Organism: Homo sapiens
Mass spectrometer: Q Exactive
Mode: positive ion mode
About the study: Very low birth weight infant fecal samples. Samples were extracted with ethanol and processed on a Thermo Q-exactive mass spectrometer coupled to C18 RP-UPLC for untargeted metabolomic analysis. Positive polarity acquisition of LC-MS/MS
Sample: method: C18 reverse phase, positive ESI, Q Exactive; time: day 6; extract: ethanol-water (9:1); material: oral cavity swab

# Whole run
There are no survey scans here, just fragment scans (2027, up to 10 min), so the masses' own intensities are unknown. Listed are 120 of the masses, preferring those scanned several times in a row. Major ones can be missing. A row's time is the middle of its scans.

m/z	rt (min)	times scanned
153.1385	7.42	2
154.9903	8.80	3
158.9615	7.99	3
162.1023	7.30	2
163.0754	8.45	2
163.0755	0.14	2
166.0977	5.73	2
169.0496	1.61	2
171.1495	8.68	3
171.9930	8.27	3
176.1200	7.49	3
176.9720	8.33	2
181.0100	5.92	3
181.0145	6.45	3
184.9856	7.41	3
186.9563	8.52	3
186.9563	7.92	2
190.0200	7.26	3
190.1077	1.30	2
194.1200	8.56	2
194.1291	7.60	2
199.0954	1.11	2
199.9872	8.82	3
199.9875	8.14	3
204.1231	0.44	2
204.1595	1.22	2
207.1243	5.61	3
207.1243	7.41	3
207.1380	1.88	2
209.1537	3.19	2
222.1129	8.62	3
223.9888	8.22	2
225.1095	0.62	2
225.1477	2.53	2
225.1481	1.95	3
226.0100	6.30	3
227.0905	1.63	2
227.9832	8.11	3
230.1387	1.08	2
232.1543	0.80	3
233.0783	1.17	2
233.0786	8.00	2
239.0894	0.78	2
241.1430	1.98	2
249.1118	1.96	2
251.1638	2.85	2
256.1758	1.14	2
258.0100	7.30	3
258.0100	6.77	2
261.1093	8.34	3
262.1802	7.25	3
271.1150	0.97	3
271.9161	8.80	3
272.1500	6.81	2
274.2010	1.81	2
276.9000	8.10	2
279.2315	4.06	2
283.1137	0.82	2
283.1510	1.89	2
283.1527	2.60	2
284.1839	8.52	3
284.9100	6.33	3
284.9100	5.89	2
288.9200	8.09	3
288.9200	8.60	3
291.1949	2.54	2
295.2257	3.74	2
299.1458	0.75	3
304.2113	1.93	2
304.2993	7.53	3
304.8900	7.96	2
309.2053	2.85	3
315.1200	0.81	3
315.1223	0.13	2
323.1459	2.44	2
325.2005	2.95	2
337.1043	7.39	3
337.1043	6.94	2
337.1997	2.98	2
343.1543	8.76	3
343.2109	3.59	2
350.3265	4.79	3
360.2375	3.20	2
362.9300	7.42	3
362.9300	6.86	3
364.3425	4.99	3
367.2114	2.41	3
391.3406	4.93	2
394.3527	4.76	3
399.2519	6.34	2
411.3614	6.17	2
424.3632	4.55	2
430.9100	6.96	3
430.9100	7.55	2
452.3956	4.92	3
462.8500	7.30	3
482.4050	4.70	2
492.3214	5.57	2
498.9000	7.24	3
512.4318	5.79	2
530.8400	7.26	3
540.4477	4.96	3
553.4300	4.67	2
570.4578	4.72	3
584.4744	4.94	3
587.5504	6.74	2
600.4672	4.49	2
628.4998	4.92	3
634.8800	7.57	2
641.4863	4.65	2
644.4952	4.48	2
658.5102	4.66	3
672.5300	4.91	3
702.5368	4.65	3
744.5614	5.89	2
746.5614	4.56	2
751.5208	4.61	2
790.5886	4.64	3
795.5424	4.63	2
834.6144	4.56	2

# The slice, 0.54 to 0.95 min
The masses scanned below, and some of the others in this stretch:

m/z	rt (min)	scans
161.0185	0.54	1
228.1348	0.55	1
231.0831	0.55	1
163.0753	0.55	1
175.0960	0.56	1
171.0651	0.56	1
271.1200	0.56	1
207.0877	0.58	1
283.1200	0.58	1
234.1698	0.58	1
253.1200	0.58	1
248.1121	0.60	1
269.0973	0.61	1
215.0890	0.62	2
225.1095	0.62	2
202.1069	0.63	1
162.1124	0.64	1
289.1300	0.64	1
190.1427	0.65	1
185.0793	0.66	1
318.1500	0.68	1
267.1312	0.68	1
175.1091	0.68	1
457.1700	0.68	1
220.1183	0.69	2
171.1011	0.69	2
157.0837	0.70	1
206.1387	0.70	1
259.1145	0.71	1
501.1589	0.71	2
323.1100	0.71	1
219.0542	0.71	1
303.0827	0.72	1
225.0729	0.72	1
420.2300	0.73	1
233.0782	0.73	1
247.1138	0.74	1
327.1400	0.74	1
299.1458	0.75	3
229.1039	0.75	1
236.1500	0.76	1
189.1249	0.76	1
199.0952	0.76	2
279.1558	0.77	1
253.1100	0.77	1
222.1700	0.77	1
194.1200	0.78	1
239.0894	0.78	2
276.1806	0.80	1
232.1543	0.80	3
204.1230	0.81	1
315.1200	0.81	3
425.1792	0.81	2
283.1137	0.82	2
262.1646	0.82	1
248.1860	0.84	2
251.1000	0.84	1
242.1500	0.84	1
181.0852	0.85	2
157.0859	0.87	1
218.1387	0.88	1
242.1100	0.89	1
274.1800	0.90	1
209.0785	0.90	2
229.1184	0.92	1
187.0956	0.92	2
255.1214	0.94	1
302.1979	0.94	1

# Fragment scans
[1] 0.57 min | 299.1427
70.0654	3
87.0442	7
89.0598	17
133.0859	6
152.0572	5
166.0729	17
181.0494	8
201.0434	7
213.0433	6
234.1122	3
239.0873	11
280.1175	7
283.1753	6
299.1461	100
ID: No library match. No formula scored well. Small ions: 89.0598 C4H9O2+, 87.0442 C4H7O2+, 70.0654 C4H8N+.

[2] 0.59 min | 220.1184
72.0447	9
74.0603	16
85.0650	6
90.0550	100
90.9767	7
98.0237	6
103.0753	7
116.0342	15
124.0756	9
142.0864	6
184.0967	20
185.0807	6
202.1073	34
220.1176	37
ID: C9H17NO5, seen as [M+H]+. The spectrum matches pantothenic acid, OC(=O)CCNC(=O)C(O)C(C)(C)CO (MSI level 2). Class: Organooxygen compounds.

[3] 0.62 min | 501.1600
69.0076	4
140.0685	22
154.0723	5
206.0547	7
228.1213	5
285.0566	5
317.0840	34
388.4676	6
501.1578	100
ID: Likely formula C20H30O13 ([M+Na]+, ion C20H30NaO13+). Likely class: Organooxygen compounds. A better scan would help confirm this.

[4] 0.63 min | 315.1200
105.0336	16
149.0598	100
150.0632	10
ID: [M+H]+ of C18H18O5; best candidate, uncertain: Diethylene glycol dibenzoate, O=C(OCCOCCOC(=O)c1ccccc1)c1ccccc1. A better scan would help confirm this.
Structure candidates for C18H18O5 [M+H]+, most likely first: Diethylene glycol dibenzoate, O=C(OCCOCCOC(=O)c1ccccc1)c1ccccc1 0.56; none of these 0.44

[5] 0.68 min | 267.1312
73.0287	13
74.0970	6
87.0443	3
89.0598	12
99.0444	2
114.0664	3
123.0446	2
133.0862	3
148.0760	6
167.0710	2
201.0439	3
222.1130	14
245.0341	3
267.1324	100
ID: Composition C11H20N2NaO4+; not identified further. This ion alone may not settle the call.

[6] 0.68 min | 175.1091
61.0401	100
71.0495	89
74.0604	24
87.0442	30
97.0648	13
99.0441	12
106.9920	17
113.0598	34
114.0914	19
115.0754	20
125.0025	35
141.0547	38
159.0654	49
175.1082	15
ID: Likely formula C7H14N2O3 ([M+H]+, ion C7H15N2O3+).

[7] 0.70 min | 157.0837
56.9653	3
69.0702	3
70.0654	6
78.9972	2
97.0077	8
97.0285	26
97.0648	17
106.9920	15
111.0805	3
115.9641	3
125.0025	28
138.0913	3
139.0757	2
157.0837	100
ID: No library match. No formula scored well.

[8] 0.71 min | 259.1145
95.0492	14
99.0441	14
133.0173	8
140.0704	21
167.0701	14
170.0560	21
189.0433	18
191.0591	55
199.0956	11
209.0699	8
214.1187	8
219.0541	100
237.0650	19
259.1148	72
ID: Ion formula probably C10H20NaO6+. This ion alone may not settle the call. Some main peaks are unassigned, so the spectrum may be mixed.

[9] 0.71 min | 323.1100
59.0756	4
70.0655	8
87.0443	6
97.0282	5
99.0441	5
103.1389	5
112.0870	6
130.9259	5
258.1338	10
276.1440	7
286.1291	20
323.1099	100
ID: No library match. No formula scored well. Small ions: 87.0443 C4H7O2+, 70.0655 C4H8N+.

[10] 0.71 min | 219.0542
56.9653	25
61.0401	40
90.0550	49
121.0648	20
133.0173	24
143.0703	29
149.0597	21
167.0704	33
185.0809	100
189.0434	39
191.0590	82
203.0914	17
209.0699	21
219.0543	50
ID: Reads as calcium adduct ion (CaC7H15O5+). A better scan would help confirm this.

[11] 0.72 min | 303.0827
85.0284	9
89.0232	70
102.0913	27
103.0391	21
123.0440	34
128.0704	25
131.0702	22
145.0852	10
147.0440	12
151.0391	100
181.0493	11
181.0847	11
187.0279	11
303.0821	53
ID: Ion formula probably C14H16NaO6+. This ion alone may not settle the call.

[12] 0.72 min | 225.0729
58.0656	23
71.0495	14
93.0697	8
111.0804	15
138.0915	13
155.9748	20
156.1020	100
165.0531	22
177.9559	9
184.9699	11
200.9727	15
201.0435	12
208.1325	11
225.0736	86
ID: Ion formula probably C9H14NaO5+. A better scan would help confirm this.

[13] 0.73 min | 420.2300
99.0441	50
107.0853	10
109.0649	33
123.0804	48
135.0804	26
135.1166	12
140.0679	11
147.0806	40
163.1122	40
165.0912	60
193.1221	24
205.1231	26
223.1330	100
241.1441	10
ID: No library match. Formula candidates: C23H35NO4P+ 0.19. Small ions: 135.1166 C10H15+, 107.0853 C8H11+.

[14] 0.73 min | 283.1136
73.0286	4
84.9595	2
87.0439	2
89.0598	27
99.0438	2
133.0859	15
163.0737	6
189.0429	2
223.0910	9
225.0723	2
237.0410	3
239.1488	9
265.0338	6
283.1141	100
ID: Ion formula probably C12H20NaO6+.

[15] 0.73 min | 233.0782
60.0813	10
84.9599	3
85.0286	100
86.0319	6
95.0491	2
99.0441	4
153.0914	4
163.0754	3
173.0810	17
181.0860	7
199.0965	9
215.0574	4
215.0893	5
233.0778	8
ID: Ion formula probably C11H14NaO4+. This spectrum alone may not be enough to confirm it.

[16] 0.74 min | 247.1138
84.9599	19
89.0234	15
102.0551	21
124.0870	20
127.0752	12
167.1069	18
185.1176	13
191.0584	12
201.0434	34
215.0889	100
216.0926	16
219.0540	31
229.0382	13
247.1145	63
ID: Ion formula probably C9H20NaO6+. A better scan would help confirm this.

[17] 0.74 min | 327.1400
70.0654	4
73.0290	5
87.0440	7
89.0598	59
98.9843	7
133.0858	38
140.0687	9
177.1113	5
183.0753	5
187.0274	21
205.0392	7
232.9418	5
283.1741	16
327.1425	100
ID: Ion formula probably C14H24NaO7+. This spectrum alone may not be enough to confirm it.

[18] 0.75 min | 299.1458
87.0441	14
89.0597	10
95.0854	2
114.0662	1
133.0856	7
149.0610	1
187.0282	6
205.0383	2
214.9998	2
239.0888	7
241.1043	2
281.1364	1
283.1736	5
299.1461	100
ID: Ion formula probably C13H24NaO6+. A better scan would help confirm this.

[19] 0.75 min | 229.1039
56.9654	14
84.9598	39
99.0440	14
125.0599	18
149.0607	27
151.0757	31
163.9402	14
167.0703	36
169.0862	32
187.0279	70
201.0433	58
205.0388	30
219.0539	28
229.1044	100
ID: Ion formula probably C9H18NaO5+.

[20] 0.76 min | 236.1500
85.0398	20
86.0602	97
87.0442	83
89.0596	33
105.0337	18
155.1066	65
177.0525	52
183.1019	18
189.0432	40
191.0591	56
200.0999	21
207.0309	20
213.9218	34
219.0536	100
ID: Ion formula probably C10H22NO5+.

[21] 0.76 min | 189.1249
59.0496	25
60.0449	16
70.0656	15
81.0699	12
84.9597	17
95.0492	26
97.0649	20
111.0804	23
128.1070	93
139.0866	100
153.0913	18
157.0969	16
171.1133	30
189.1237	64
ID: Likely formula C8H16N2O3 ([M+H]+, ion C8H17N2O3+). A better scan would help confirm this.
Structure candidates for C8H16N2O3 [M+H]+, most likely first: Gly-Leu, CC(C)CC(NC(=O)CN)C(=O)O 0.33; none of these 0.67

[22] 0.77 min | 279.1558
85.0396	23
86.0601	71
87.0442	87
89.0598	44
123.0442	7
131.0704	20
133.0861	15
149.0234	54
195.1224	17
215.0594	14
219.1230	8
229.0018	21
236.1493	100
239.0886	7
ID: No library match. Formula candidates: C11H23N2O6+ 0.17. Losses from the precursor: HNCO to 236.1493. Small ions: 89.0598 C4H9O2+, 87.0442 C4H7O2+, 86.0601 C4H8NO+, 85.0396 C3H5N2O+.

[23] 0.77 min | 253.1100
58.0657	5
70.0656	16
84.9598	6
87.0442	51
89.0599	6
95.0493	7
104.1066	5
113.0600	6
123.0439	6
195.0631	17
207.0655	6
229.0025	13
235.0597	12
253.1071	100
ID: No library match. No formula scored well. Small ions: 89.0599 C4H9O2+, 87.0442 C4H7O2+, 70.0656 C4H8N+, 58.0657 C3H8N+.

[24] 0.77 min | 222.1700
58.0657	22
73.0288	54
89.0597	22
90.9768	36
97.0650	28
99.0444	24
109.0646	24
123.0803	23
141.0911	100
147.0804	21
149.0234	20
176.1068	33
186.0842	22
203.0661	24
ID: Fragments: 141.0911 C8H13O2+, 97.0650 C6H9O+, 73.0288 C3H5O2+. Ion formula probably C10H24NO4+.

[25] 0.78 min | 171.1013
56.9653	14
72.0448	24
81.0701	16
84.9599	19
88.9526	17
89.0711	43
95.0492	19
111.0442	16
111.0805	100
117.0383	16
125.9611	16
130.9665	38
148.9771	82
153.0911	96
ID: Likely formula C9H14O3 ([M+H]+, ion C9H15O3+).

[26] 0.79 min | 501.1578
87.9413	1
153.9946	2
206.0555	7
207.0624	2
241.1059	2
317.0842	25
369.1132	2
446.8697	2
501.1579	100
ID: Likely formula C20H30O13 ([M+Na]+, ion C20H30NaO13+). Likely class: Organooxygen compounds.

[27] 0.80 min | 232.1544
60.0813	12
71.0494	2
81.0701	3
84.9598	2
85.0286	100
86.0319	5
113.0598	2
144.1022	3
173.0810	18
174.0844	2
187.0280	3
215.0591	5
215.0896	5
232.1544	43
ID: [M+H]+ of CAR 4:0, C11H21NO4; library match, given at the level the spectrum supports. Belongs to acylcarnitine.

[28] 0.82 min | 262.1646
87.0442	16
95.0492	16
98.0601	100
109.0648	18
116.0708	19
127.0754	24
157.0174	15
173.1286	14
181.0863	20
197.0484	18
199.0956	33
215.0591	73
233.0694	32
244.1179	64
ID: Peaks explained: 199.0956 C10H15O4+, 181.0863 C10H13O3+, 127.0754 C7H11O2+, 98.0601 C5H8NO+. Ion formula probably C12H24NO5+.

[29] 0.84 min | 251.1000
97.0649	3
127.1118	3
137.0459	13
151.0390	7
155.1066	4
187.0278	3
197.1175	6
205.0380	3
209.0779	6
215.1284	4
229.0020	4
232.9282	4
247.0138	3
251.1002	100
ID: Ion formula probably C10H16N2NaO4+. This ion alone may not settle the call.

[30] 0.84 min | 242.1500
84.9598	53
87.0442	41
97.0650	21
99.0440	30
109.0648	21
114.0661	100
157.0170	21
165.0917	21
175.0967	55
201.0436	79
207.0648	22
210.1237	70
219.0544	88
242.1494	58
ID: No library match. No formula scored well. Losses from the precursor: CH4O to 210.1237. Small ions: 87.0442 C4H7O2+.

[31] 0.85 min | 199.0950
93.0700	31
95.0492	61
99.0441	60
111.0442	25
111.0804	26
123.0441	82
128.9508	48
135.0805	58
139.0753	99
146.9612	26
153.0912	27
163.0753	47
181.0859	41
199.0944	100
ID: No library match. No formula scored well. Small ions: 93.0700 C7H9+.

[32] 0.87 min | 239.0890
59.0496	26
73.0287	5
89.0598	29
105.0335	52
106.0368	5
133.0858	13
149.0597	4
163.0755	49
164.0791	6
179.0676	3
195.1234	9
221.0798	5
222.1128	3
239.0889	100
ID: Ion formula probably C10H16NaO5+. A better scan would help confirm this.

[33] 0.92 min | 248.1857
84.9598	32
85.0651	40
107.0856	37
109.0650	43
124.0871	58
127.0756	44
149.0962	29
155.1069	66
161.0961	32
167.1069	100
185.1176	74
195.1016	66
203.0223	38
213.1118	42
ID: Ion formula probably C12H26NO4+.

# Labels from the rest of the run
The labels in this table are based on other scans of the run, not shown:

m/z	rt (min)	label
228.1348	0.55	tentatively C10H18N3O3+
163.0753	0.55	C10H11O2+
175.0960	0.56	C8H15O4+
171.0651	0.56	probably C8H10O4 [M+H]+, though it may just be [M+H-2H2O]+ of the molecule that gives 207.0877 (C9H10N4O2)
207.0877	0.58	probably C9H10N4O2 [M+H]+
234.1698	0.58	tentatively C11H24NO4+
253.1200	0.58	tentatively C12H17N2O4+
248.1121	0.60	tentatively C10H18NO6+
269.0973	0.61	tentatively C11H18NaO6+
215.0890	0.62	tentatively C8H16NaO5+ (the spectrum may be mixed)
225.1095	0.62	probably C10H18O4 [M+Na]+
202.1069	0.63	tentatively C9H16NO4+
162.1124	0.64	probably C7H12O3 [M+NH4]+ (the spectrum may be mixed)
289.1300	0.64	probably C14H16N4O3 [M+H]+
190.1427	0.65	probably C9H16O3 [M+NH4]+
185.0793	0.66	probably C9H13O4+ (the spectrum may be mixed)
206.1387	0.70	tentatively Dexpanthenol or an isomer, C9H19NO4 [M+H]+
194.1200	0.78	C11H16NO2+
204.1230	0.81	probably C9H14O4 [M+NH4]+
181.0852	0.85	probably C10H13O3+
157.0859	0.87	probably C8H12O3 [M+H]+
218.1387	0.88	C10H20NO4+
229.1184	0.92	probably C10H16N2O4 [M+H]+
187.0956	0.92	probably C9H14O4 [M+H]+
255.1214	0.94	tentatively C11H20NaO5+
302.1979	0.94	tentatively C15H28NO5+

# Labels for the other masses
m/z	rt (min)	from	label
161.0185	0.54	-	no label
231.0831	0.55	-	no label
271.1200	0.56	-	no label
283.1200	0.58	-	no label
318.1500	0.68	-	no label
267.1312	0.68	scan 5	probably C11H20N2NaO4+
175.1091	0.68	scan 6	probably C7H14N2O3 [M+H]+
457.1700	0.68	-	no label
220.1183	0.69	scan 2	putatively pantothenic acid, C9H17NO5 [M+H]+
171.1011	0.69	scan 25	probably C9H14O3 [M+H]+
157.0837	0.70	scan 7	no label
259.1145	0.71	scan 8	tentatively C10H20NaO6+ (the spectrum may be mixed)
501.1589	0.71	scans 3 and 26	probably C20H30O13 [M+Na]+
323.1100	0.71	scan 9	no label
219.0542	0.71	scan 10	probably a calcium adduct ion
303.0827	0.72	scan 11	tentatively C14H16NaO6+
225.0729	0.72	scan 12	tentatively C9H14NaO5+
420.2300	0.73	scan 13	no label
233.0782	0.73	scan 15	tentatively C11H14NaO4+
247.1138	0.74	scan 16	tentatively C9H20NaO6+
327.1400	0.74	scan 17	tentatively C14H24NaO7+
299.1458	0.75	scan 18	tentatively C13H24NaO6+
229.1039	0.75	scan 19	tentatively C9H18NaO5+
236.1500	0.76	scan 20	tentatively C10H22NO5+
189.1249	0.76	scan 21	probably C8H16N2O3 [M+H]+
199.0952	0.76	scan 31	no label
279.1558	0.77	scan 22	no label
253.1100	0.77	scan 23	no label
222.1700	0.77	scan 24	tentatively C10H24NO4+
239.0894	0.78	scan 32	tentatively C10H16NaO5+
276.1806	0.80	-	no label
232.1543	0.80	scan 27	putatively CAR 4:0, C11H21NO4 [M+H]+
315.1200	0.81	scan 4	tentatively Diethylene glycol dibenzoate, C18H18O5 [M+H]+, usually a lab contaminant
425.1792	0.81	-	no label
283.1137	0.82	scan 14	tentatively C12H20NaO6+
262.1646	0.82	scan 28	tentatively C12H24NO5+
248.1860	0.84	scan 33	tentatively C12H26NO4+
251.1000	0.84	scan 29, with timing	probably [M+Na]+ of the molecule that gives 229.1184 (C10H16N2O4)
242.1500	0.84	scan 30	no label
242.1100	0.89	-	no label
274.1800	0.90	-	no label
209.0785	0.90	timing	probably [M+Na]+ of the molecule that gives 187.0956 (C9H14O4)

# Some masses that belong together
- At 0.92 min, 2 masses probably come from one molecule, C10H16N2O4: 229.1184 [M+H]+ and 251.1000 [M+Na]+.
- At 0.92 min, 2 masses probably come from one molecule, C9H14O4: 187.0956 [M+H]+ and 209.0785 [M+Na]+.